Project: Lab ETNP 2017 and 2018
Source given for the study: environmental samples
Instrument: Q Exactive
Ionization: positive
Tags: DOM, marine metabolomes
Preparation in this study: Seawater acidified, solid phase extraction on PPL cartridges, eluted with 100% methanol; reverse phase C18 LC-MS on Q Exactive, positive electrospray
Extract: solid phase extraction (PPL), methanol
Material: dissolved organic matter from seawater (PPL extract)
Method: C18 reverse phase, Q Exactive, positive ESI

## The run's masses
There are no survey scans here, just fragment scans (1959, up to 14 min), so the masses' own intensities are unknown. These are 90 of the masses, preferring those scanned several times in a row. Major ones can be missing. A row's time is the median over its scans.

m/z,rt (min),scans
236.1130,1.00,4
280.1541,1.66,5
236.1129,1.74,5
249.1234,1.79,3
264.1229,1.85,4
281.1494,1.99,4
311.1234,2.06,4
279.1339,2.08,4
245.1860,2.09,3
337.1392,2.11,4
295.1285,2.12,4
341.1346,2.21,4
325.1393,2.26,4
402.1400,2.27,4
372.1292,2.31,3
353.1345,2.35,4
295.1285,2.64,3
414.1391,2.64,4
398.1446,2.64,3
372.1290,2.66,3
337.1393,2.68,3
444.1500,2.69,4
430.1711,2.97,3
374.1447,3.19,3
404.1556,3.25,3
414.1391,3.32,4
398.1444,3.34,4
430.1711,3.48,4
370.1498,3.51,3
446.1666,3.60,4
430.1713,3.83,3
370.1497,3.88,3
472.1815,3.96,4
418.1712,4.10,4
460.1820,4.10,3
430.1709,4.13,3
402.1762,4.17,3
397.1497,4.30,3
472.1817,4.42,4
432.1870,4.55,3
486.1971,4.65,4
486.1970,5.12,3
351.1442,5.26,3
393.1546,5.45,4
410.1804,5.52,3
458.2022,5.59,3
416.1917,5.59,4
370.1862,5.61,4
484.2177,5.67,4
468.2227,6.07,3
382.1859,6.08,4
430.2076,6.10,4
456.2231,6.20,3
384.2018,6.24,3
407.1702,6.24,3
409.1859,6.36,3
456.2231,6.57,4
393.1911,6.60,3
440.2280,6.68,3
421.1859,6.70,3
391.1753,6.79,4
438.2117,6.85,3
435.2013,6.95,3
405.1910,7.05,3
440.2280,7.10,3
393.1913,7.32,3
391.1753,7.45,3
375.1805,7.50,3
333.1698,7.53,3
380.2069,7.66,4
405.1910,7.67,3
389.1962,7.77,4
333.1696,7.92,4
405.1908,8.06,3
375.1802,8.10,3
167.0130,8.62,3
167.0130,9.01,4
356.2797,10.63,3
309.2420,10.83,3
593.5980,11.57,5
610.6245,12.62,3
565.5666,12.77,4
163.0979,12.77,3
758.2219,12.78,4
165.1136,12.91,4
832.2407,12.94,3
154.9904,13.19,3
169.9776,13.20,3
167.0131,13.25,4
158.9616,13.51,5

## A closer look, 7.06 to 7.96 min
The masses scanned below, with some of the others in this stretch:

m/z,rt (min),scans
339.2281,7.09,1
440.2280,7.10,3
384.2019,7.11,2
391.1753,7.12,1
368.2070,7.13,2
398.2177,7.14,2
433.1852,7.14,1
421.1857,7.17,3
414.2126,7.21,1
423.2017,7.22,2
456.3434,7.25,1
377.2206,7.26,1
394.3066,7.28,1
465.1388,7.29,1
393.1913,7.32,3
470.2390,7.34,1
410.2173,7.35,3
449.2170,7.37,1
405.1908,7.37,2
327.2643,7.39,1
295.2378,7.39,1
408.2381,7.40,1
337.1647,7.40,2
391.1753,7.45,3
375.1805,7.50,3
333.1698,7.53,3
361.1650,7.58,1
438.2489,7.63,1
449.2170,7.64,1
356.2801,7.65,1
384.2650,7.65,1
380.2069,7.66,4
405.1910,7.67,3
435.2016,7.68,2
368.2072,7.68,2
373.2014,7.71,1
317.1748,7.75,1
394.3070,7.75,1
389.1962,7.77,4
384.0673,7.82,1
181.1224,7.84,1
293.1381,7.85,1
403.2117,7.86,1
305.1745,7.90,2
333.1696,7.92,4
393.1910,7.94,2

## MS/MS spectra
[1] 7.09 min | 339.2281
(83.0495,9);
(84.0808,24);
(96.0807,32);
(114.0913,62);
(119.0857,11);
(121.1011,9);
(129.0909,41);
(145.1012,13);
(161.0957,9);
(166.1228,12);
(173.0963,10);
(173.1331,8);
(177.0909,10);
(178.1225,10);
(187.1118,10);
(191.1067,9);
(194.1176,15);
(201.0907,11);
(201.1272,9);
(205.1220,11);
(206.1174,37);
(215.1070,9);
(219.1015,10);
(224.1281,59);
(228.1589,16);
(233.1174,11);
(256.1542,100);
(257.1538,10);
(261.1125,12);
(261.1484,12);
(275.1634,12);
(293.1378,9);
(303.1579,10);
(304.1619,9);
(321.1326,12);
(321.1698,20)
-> C18H31N2O4+; most likely C18H30N2O4 as [M+H]+. No structure assigned.
Peaks: m/z 275.1634 C17H23O3+; m/z 261.1484 C16H21O3+; m/z 257.1538 C17H21O2+; m/z 256.1542 C13H22NO4+; m/z 228.1589 C12H22NO3+; m/z 224.1281 C12H18NO3+; m/z 206.1174 C12H16NO2+; m/z 205.1220 C13H17O2+; m/z 194.1176 C11H16NO2+; m/z 191.1067 C12H15O2+; m/z 178.1225 C11H16NO+; m/z 177.0909 C11H13O2+; m/z 173.1331 C13H17+; m/z 173.0963 C12H13O+; m/z 166.1228 C10H16NO+; m/z 161.0957 C11H13O+; m/z 145.1012 C11H13+; m/z 129.0909 C7H13O2+; m/z 121.1011 C9H13+; m/z 119.0857 C9H11+; m/z 114.0913 C6H12NO+; m/z 96.0807 C6H10N+; m/z 84.0808 C5H10N+; m/z 83.0495 C5H7O+

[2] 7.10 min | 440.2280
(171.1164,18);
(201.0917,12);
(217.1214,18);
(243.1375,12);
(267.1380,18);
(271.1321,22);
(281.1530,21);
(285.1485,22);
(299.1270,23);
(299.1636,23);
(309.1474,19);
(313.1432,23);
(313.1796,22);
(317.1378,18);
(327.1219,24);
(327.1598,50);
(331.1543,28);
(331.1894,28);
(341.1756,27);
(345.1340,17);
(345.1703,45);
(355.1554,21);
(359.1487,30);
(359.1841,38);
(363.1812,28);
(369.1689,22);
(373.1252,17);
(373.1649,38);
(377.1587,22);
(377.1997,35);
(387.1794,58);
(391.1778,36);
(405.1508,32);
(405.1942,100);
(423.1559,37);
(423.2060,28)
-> C22H34NO8+; most likely C22H30O8 as [M+NH4]+. No structure assigned.
Peaks: m/z 387.1794 C22H27O6+; m/z 377.1587 C20H25O7+; m/z 373.1649 C21H25O6+; m/z 369.1689 C22H25O5+; m/z 363.1812 C20H27O6+; m/z 359.1841 C21H27O5+; m/z 359.1487 C20H23O6+; m/z 355.1554 C21H23O5+; m/z 345.1703 C20H25O5+; m/z 345.1340 C19H21O6+; m/z 341.1756 C21H25O4+; m/z 331.1894 C20H27O4+; m/z 331.1543 C19H23O5+; m/z 327.1598 C20H23O4+; m/z 327.1219 C19H19O5+; m/z 313.1796 C20H25O3+; m/z 313.1432 C19H21O4+; m/z 309.1474 C20H21O3+; m/z 299.1636 C19H23O3+; m/z 281.1530 C19H21O2+; m/z 243.1375 C16H19O2+; m/z 217.1214 C14H17O2+; m/z 201.0917 C13H13O2+; m/z 171.1164 C13H15+

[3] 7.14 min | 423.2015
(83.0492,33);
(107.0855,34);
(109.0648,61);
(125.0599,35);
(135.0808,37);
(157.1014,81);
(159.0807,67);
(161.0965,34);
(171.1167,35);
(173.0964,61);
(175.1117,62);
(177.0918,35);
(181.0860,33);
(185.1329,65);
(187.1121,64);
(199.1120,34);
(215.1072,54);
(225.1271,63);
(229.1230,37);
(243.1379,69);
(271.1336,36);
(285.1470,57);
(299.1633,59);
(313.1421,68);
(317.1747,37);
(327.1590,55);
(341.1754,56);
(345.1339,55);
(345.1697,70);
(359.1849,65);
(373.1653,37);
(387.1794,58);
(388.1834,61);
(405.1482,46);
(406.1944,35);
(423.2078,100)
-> Ion formula probably C22H31O8+.
Peaks: m/z 387.1794 C22H27O6+; m/z 373.1653 C21H25O6+; m/z 359.1849 C21H27O5+; m/z 345.1697 C20H25O5+; m/z 345.1339 C19H21O6+; m/z 341.1754 C21H25O4+; m/z 327.1590 C20H23O4+; m/z 317.1747 C19H25O4+; m/z 313.1421 C19H21O4+; m/z 299.1633 C19H23O3+; m/z 271.1336 C17H19O3+; m/z 243.1379 C16H19O2+; m/z 229.1230 C15H17O2+; m/z 225.1271 C16H17O+; m/z 215.1072 C14H15O2+; m/z 199.1120 C14H15O+; m/z 187.1121 C13H15O+; m/z 185.1329 C14H17+; m/z 181.0860 C10H13O3+; m/z 177.0918 C11H13O2+; m/z 175.1117 C12H15O+; m/z 173.0964 C12H13O+; m/z 171.1167 C13H15+; m/z 161.0965 C11H13O+; m/z 159.0807 C11H11O+; m/z 157.1014 C12H13+; m/z 135.0808 C9H11O+; m/z 125.0599 C7H9O2+; m/z 109.0648 C7H9O+; m/z 107.0855 C8H11+; m/z 83.0492 C5H7O+

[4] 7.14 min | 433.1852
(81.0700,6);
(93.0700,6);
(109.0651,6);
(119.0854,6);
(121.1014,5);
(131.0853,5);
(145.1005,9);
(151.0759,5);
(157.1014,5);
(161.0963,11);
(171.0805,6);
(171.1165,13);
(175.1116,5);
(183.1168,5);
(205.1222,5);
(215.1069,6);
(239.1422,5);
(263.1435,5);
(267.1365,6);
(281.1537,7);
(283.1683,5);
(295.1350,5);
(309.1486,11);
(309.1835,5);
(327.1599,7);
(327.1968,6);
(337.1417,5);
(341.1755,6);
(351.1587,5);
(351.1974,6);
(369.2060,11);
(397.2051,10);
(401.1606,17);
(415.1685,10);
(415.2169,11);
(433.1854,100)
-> Ion formula probably C23H29O8+.
Peaks: m/z 433.1854 precursor; m/z 401.1606 C22H25O7+; m/z 351.1587 C22H23O4+; m/z 341.1755 C21H25O4+; m/z 327.1968 C21H27O3+; m/z 327.1599 C20H23O4+; m/z 309.1835 C21H25O2+; m/z 309.1486 C20H21O3+; m/z 283.1683 C19H23O2+; m/z 281.1537 C19H21O2+; m/z 263.1435 C19H19O+; m/z 239.1422 C17H19O+; m/z 215.1069 C14H15O2+; m/z 205.1222 C13H17O2+; m/z 183.1168 C14H15+; m/z 175.1116 C12H15O+; m/z 171.1165 C13H15+; m/z 171.0805 C12H11O+; m/z 161.0963 C11H13O+; m/z 157.1014 C12H13+; m/z 151.0759 C9H11O2+; m/z 145.1005 C11H13+; m/z 131.0853 C10H11+; m/z 121.1014 C9H13+; m/z 119.0854 C9H11+; m/z 109.0651 C7H9O+; m/z 93.0700 C7H9+; m/z 81.0700 C6H9+

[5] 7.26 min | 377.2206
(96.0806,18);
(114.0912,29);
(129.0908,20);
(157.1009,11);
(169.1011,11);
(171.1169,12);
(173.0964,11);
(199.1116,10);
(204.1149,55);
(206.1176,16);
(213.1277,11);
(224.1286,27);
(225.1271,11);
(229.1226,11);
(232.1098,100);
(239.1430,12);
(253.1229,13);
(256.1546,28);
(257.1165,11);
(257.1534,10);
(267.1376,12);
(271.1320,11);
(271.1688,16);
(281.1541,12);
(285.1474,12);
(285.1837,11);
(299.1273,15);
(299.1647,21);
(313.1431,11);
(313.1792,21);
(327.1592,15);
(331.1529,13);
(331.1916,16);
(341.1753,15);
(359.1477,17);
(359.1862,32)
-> Reads as calcium adduct ion (CaC15H35N3O5+).

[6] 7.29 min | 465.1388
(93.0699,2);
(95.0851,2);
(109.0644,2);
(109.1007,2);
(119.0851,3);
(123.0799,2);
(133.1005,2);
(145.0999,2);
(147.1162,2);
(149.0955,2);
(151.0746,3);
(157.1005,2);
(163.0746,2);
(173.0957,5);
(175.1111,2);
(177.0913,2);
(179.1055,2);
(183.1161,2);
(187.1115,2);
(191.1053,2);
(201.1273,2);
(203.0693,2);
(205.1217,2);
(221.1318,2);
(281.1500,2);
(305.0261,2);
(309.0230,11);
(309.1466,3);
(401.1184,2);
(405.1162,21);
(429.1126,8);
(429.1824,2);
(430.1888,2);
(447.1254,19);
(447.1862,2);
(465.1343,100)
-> Losses from the precursor: C2H4O2 to 405.1162. By mass alone: 157.1005 C12H13+, 147.1162 C11H15+, 133.1005 C10H13+, 119.0851 C9H11+, 109.1007 C8H13+, 95.0851 C7H11+, 93.0699 C7H9+. Formula candidates: C21H22N4NaO7+ 0.23; C27H21N4O2S+ 0.12. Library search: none.

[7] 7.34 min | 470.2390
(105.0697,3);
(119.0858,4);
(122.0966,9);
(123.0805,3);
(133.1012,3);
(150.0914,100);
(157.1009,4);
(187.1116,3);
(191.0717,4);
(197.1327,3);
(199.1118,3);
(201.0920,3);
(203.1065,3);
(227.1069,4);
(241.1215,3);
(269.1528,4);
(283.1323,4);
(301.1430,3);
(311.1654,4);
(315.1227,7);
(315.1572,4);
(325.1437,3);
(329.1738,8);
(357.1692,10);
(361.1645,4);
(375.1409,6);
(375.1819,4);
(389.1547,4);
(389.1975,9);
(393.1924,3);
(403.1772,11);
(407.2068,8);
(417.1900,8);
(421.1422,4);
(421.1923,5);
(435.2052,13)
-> Composition C23H36NO9+; not identified further. A better scan would help confirm this.
Peaks: m/z 417.1900 C23H29O7+; m/z 407.2068 C22H31O7+; m/z 403.1772 C22H27O7+; m/z 389.1975 C22H29O6+; m/z 375.1819 C21H27O6+; m/z 357.1692 C21H25O5+; m/z 329.1738 C20H25O4+; m/z 157.1009 C12H13+; m/z 150.0914 C9H12NO+; m/z 119.0858 C9H11+

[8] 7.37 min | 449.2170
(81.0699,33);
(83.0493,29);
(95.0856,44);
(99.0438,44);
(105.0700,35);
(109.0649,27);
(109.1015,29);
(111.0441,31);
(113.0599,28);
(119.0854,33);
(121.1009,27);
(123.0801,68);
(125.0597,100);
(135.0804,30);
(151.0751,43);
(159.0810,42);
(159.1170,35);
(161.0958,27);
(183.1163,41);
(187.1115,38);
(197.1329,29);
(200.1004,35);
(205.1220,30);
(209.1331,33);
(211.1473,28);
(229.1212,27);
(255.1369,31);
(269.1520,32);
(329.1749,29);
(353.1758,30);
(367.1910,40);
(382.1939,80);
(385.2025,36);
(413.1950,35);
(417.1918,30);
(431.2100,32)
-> C24H33O8+; most likely C24H32O8 as [M+H]+. No structure assigned.
Peaks: m/z 417.1918 C23H29O7+; m/z 413.1950 C24H29O6+; m/z 385.2025 C23H29O5+; m/z 367.1910 C23H27O4+; m/z 353.1758 C22H25O4+; m/z 329.1749 C20H25O4+; m/z 255.1369 C17H19O2+; m/z 229.1212 C15H17O2+; m/z 211.1473 C16H19+; m/z 209.1331 C16H17+; m/z 205.1220 C13H17O2+; m/z 197.1329 C15H17+; m/z 187.1115 C13H15O+; m/z 183.1163 C14H15+; m/z 161.0958 C11H13O+; m/z 159.1170 C12H15+; m/z 159.0810 C11H11O+; m/z 151.0751 C9H11O2+; m/z 135.0804 C9H11O+; m/z 125.0597 C7H9O2+; m/z 123.0801 C8H11O+; m/z 121.1009 C9H13+; m/z 119.0854 C9H11+; m/z 113.0599 C6H9O2+; m/z 111.0441 C6H7O2+; m/z 109.1015 C8H13+; m/z 109.0649 C7H9O+; m/z 105.0700 C8H9+; m/z 99.0438 C5H7O2+; m/z 95.0856 C7H11+; m/z 83.0493 C5H7O+; m/z 81.0699 C6H9+

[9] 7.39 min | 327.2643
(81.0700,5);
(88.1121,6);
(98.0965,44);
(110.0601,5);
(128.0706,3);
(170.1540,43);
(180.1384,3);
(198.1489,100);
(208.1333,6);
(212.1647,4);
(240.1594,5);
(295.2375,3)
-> C18H35N2O3+; most likely C18H34N2O3 as [M+H]+. No structure assigned.
Peaks: m/z 240.1594 C13H22NO3+; m/z 198.1489 C11H20NO2+; m/z 170.1540 C10H20NO+; m/z 110.0601 C6H8NO+; m/z 98.0965 C6H12N+; m/z 88.1121 C5H14N+; m/z 81.0700 C6H9+

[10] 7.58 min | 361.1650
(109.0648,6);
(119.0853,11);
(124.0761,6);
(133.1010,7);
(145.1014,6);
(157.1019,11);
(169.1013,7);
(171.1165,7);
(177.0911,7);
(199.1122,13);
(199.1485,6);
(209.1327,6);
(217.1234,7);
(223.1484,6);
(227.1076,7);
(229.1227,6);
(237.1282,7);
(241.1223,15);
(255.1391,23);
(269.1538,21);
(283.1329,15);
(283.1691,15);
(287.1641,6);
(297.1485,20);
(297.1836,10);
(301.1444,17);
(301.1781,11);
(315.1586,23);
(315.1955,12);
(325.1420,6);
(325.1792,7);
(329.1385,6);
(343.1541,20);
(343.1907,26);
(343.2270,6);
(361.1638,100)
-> Composition C20H25O6+; not identified further.
Peaks: m/z 361.1638 precursor; m/z 343.1541 C20H23O5+; m/z 329.1385 C19H21O5+; m/z 325.1420 C20H21O4+; m/z 315.1586 C19H23O4+; m/z 301.1444 C18H21O4+; m/z 297.1485 C19H21O3+; m/z 287.1641 C18H23O3+; m/z 283.1691 C19H23O2+; m/z 283.1329 C18H19O3+; m/z 269.1538 C18H21O2+; m/z 255.1391 C17H19O2+; m/z 241.1223 C16H17O2+; m/z 237.1282 C17H17O+; m/z 229.1227 C15H17O2+; m/z 227.1076 C15H15O2+; m/z 223.1484 C17H19+; m/z 217.1234 C14H17O2+; m/z 209.1327 C16H17+; m/z 199.1485 C15H19+; m/z 199.1122 C14H15O+; m/z 177.0911 C11H13O2+; m/z 171.1165 C13H15+; m/z 169.1013 C13H13+; m/z 157.1019 C12H13+; m/z 145.1014 C11H13+; m/z 133.1010 C10H13+; m/z 119.0853 C9H11+; m/z 109.0648 C7H9O+

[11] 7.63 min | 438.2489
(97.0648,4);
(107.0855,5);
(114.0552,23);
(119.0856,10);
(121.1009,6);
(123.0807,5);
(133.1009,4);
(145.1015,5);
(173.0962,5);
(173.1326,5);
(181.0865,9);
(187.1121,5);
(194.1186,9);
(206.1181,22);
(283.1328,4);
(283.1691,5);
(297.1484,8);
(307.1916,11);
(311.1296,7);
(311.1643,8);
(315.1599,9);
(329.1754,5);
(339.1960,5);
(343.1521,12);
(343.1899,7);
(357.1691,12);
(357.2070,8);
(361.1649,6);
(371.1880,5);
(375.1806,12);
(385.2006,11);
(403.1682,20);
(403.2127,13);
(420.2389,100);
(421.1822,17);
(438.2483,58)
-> Ion formula probably C23H36NO7+.
Peaks: m/z 438.2483 precursor; m/z 420.2389 C23H34NO6+; m/z 403.2127 C23H31O6+; m/z 385.2006 C23H29O5+; m/z 375.1806 C21H27O6+; m/z 361.1649 C20H25O6+; m/z 357.2070 C22H29O4+; m/z 357.1691 C21H25O5+; m/z 343.1899 C21H27O4+; m/z 339.1960 C22H27O3+; m/z 329.1754 C20H25O4+; m/z 311.1643 C20H23O3+; m/z 307.1916 C18H27O4+; m/z 206.1181 C12H16NO2+; m/z 187.1121 C13H15O+; m/z 181.0865 C10H13O3+; m/z 173.1326 C13H17+; m/z 173.0962 C12H13O+; m/z 145.1015 C11H13+; m/z 133.1009 C10H13+; m/z 123.0807 C8H11O+; m/z 121.1009 C9H13+; m/z 119.0856 C9H11+; m/z 114.0552 C5H8NO2+; m/z 107.0855 C8H11+; m/z 97.0648 C6H9O+

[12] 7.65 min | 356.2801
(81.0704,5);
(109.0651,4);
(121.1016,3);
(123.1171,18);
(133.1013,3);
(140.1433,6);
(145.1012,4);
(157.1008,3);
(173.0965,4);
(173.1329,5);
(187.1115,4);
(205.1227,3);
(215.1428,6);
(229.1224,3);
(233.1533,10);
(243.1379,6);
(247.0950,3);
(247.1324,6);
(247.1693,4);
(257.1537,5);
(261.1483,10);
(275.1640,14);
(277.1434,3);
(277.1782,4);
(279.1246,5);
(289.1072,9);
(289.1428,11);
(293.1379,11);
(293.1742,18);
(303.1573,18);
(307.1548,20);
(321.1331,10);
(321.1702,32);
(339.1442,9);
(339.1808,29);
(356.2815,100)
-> Composition C20H38NO4+; not identified further. A better scan would help confirm this. Some main peaks are unassigned, so the spectrum may be mixed.

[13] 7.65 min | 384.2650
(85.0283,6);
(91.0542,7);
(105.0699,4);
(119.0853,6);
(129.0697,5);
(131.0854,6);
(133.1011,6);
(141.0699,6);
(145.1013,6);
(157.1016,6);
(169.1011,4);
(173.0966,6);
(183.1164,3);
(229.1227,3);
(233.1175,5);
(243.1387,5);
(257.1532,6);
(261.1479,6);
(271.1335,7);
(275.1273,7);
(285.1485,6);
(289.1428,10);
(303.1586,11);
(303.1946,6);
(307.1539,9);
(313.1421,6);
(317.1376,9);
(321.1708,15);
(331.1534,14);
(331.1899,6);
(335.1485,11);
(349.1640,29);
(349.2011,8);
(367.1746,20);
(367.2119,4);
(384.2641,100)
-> By mass alone: 169.1011 C13H13+, 157.1016 C12H13+, 145.1013 C11H13+, 141.0699 C11H9+, 133.1011 C10H13+, 131.0854 C10H11+, 129.0697 C10H9+, 119.0853 C9H11+, 105.0699 C8H9+, 91.0542 C7H7+, 85.0283 C4H5O2+. No confident formula. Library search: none.

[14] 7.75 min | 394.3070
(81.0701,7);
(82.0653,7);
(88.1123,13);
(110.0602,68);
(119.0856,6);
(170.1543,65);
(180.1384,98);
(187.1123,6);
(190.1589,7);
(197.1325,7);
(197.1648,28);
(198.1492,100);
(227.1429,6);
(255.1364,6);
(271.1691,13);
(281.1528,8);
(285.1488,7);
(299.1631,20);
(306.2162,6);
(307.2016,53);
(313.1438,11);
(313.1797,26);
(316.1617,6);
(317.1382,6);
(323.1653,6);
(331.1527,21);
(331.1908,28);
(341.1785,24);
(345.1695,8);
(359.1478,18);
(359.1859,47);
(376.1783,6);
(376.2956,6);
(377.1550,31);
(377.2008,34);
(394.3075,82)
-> Formula candidates: C22H40N3O3+ 0.75; C20H45NO4P+ 0.24. Top candidate: [M+H]+ of C22H39N3O3. If C22H40N3O3+: peaks explained: 376.2956 C22H38N3O2+, 307.2016 C17H27N2O3+, 306.2162 C17H28N3O2+, 198.1492 C11H20NO2+, 197.1648 C11H21N2O+, 197.1325 C15H17+, 190.1589 C13H20N+, 187.1123 C13H15O+, 180.1384 C11H18NO+, 170.1543 C10H20NO+, 119.0856 C9H11+, 110.0602 C6H8NO+, 88.1123 C5H14N+, 82.0653 C5H8N+, 81.0701 C6H9+. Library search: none.

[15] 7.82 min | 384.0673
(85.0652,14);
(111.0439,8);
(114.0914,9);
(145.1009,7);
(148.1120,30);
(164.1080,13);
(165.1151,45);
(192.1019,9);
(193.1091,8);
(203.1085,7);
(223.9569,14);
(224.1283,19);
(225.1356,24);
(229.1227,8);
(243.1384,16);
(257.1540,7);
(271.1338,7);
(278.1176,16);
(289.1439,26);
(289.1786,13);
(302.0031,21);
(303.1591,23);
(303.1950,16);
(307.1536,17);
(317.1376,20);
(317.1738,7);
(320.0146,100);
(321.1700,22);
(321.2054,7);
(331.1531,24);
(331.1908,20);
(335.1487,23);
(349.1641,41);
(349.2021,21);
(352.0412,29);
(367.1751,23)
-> Losses from the precursor: CH4O to 352.0412. By mass alone: 148.1120 C10H14N+, 145.1009 C11H13+, 114.0914 C6H12NO+, 85.0652 C5H9O+. No confident formula. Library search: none.

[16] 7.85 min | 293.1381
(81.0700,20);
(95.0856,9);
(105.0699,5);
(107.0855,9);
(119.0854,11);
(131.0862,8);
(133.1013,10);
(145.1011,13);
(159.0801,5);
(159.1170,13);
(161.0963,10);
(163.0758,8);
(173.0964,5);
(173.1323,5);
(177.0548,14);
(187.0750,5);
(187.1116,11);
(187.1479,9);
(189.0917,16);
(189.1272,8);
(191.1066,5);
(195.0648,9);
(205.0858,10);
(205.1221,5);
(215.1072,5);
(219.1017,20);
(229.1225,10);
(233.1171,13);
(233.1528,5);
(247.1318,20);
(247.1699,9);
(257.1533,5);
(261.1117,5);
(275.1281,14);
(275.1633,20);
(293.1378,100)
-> Composition C16H21O5+; not identified further.
Peaks: m/z 293.1378 precursor; m/z 275.1281 C16H19O4+; m/z 261.1117 C15H17O4+; m/z 247.1318 C15H19O3+; m/z 233.1171 C14H17O3+; m/z 229.1225 C15H17O2+; m/z 219.1017 C13H15O3+; m/z 215.1072 C14H15O2+; m/z 205.1221 C13H17O2+; m/z 205.0858 C12H13O3+; m/z 195.0648 C10H11O4+; m/z 191.1066 C12H15O2+; m/z 189.1272 C13H17O+; m/z 189.0917 C12H13O2+; m/z 187.1479 C14H19+; m/z 187.1116 C13H15O+; m/z 187.0750 C12H11O2+; m/z 177.0548 C10H9O3+; m/z 173.1323 C13H17+; m/z 173.0964 C12H13O+; m/z 163.0758 C10H11O2+; m/z 161.0963 C11H13O+; m/z 159.1170 C12H15+; m/z 159.0801 C11H11O+; m/z 145.1011 C11H13+; m/z 133.1013 C10H13+; m/z 131.0862 C10H11+; m/z 119.0854 C9H11+; m/z 107.0855 C8H11+; m/z 105.0699 C8H9+; m/z 95.0856 C7H11+; m/z 81.0700 C6H9+

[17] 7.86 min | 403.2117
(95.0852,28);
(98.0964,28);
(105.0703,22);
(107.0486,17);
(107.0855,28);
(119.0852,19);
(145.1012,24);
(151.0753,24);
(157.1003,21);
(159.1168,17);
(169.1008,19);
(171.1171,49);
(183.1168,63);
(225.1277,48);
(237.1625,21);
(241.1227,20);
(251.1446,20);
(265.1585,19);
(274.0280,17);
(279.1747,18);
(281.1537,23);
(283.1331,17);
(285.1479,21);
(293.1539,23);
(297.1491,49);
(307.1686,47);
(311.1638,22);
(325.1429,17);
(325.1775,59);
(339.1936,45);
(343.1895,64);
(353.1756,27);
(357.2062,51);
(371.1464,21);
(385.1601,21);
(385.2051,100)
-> Composition C23H31O6+; not identified further.
Peaks: m/z 357.2062 C22H29O4+; m/z 353.1756 C22H25O4+; m/z 343.1895 C21H27O4+; m/z 325.1429 C20H21O4+; m/z 311.1638 C20H23O3+; m/z 307.1686 C21H23O2+; m/z 297.1491 C19H21O3+; m/z 293.1539 C20H21O2+; m/z 285.1479 C18H21O3+; m/z 283.1331 C18H19O3+; m/z 281.1537 C19H21O2+; m/z 279.1747 C20H23O+; m/z 265.1585 C19H21O+; m/z 241.1227 C16H17O2+; m/z 225.1277 C16H17O+; m/z 183.1168 C14H15+; m/z 171.1171 C13H15+; m/z 169.1008 C13H13+; m/z 159.1168 C12H15+; m/z 157.1003 C12H13+; m/z 151.0753 C9H11O2+; m/z 145.1012 C11H13+; m/z 119.0852 C9H11+; m/z 107.0855 C8H11+; m/z 107.0486 C7H7O+; m/z 105.0703 C8H9+; m/z 95.0852 C7H11+
Candidates for C23H30O6 [M+H]+, with the chance of each: 12% Cortisone acetate, CC(=O)OCC(=O)C1(O)CCC2C3CCC4=CC(=O)CCC4(C)C3C(=O)CC21C; 88% none of these

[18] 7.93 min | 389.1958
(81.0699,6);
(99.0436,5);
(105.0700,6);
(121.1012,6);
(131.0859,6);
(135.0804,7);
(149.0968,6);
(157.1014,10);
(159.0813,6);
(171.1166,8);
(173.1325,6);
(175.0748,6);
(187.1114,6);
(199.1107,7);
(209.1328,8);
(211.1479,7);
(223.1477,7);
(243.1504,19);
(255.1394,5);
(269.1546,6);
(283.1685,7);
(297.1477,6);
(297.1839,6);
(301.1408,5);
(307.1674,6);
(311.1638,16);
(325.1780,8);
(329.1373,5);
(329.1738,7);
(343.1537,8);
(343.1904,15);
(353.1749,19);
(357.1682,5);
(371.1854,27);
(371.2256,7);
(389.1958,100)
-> C22H29O6+; most likely C22H28O6 as [M+H]+. No structure assigned.
Peaks: m/z 389.1958 precursor; m/z 371.1854 C22H27O5+; m/z 357.1682 C21H25O5+; m/z 353.1749 C22H25O4+; m/z 343.1904 C21H27O4+; m/z 343.1537 C20H23O5+; m/z 329.1738 C20H25O4+; m/z 329.1373 C19H21O5+; m/z 311.1638 C20H23O3+; m/z 297.1839 C20H25O2+; m/z 297.1477 C19H21O3+; m/z 283.1685 C19H23O2+; m/z 269.1546 C18H21O2+; m/z 223.1477 C17H19+; m/z 211.1479 C16H19+; m/z 209.1328 C16H17+; m/z 187.1114 C13H15O+; m/z 175.0748 C11H11O2+; m/z 173.1325 C13H17+; m/z 171.1166 C13H15+; m/z 159.0813 C11H11O+; m/z 157.1014 C12H13+; m/z 149.0968 C10H13O+; m/z 135.0804 C9H11O+; m/z 131.0859 C10H11+; m/z 121.1012 C9H13+; m/z 105.0700 C8H9+; m/z 99.0436 C5H7O2+; m/z 81.0699 C6H9+
Candidates for C22H28O6 [M+H]+, with the chance of each: 45% Quassin, COC1=CC(C)C2CC3OC(=O)CC4C(C)=C(OC)C(=O)C(C2(C)C1=O)C34C; 5% COC1=CC(C)C2CC3OC(=O)C=C4C(C)C5OCOC5C(C43C)C2(C)C1=O; 5% CC(C)C1(C)CC2OC23C2(C)CCC4=C(COC4=O)C2CC2OC23C1(O)C=O; 45% none of these

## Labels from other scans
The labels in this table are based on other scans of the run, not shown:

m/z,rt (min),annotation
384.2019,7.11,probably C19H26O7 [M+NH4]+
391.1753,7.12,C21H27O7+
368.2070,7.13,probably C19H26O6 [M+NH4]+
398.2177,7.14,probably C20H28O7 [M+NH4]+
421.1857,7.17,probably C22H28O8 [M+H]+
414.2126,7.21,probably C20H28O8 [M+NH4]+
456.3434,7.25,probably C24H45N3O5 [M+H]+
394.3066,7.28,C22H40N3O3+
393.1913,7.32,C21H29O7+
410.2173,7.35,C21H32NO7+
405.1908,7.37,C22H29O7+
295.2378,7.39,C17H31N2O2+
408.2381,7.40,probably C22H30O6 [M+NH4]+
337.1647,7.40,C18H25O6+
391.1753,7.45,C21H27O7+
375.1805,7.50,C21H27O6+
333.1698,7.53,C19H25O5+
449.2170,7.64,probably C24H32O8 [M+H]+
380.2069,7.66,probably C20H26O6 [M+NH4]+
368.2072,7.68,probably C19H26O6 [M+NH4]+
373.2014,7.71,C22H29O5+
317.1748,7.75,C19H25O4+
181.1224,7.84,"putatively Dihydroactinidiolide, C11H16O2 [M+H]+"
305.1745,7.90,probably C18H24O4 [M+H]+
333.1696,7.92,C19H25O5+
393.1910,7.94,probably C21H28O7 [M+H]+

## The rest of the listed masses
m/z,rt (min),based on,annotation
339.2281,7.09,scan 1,probably C18H30N2O4 [M+H]+
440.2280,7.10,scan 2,probably C22H30O8 [M+NH4]+
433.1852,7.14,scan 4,tentatively C23H29O8+
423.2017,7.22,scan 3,tentatively C22H31O8+
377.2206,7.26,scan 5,probably a calcium adduct ion
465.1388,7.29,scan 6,unassigned
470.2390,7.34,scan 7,probably C23H36NO9+
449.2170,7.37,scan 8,probably C24H32O8 [M+H]+
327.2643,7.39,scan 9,probably C18H34N2O3 [M+H]+
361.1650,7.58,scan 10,C20H25O6+
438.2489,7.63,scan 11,tentatively C23H36NO7+
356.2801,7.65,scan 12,probably C20H38NO4+ (the spectrum may be mixed)
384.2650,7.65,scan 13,unassigned
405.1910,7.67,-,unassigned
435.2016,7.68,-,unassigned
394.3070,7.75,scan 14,unassigned
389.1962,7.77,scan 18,probably C22H28O6 [M+H]+
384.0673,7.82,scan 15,unassigned
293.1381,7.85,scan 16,C16H21O5+
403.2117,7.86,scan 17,C23H31O6+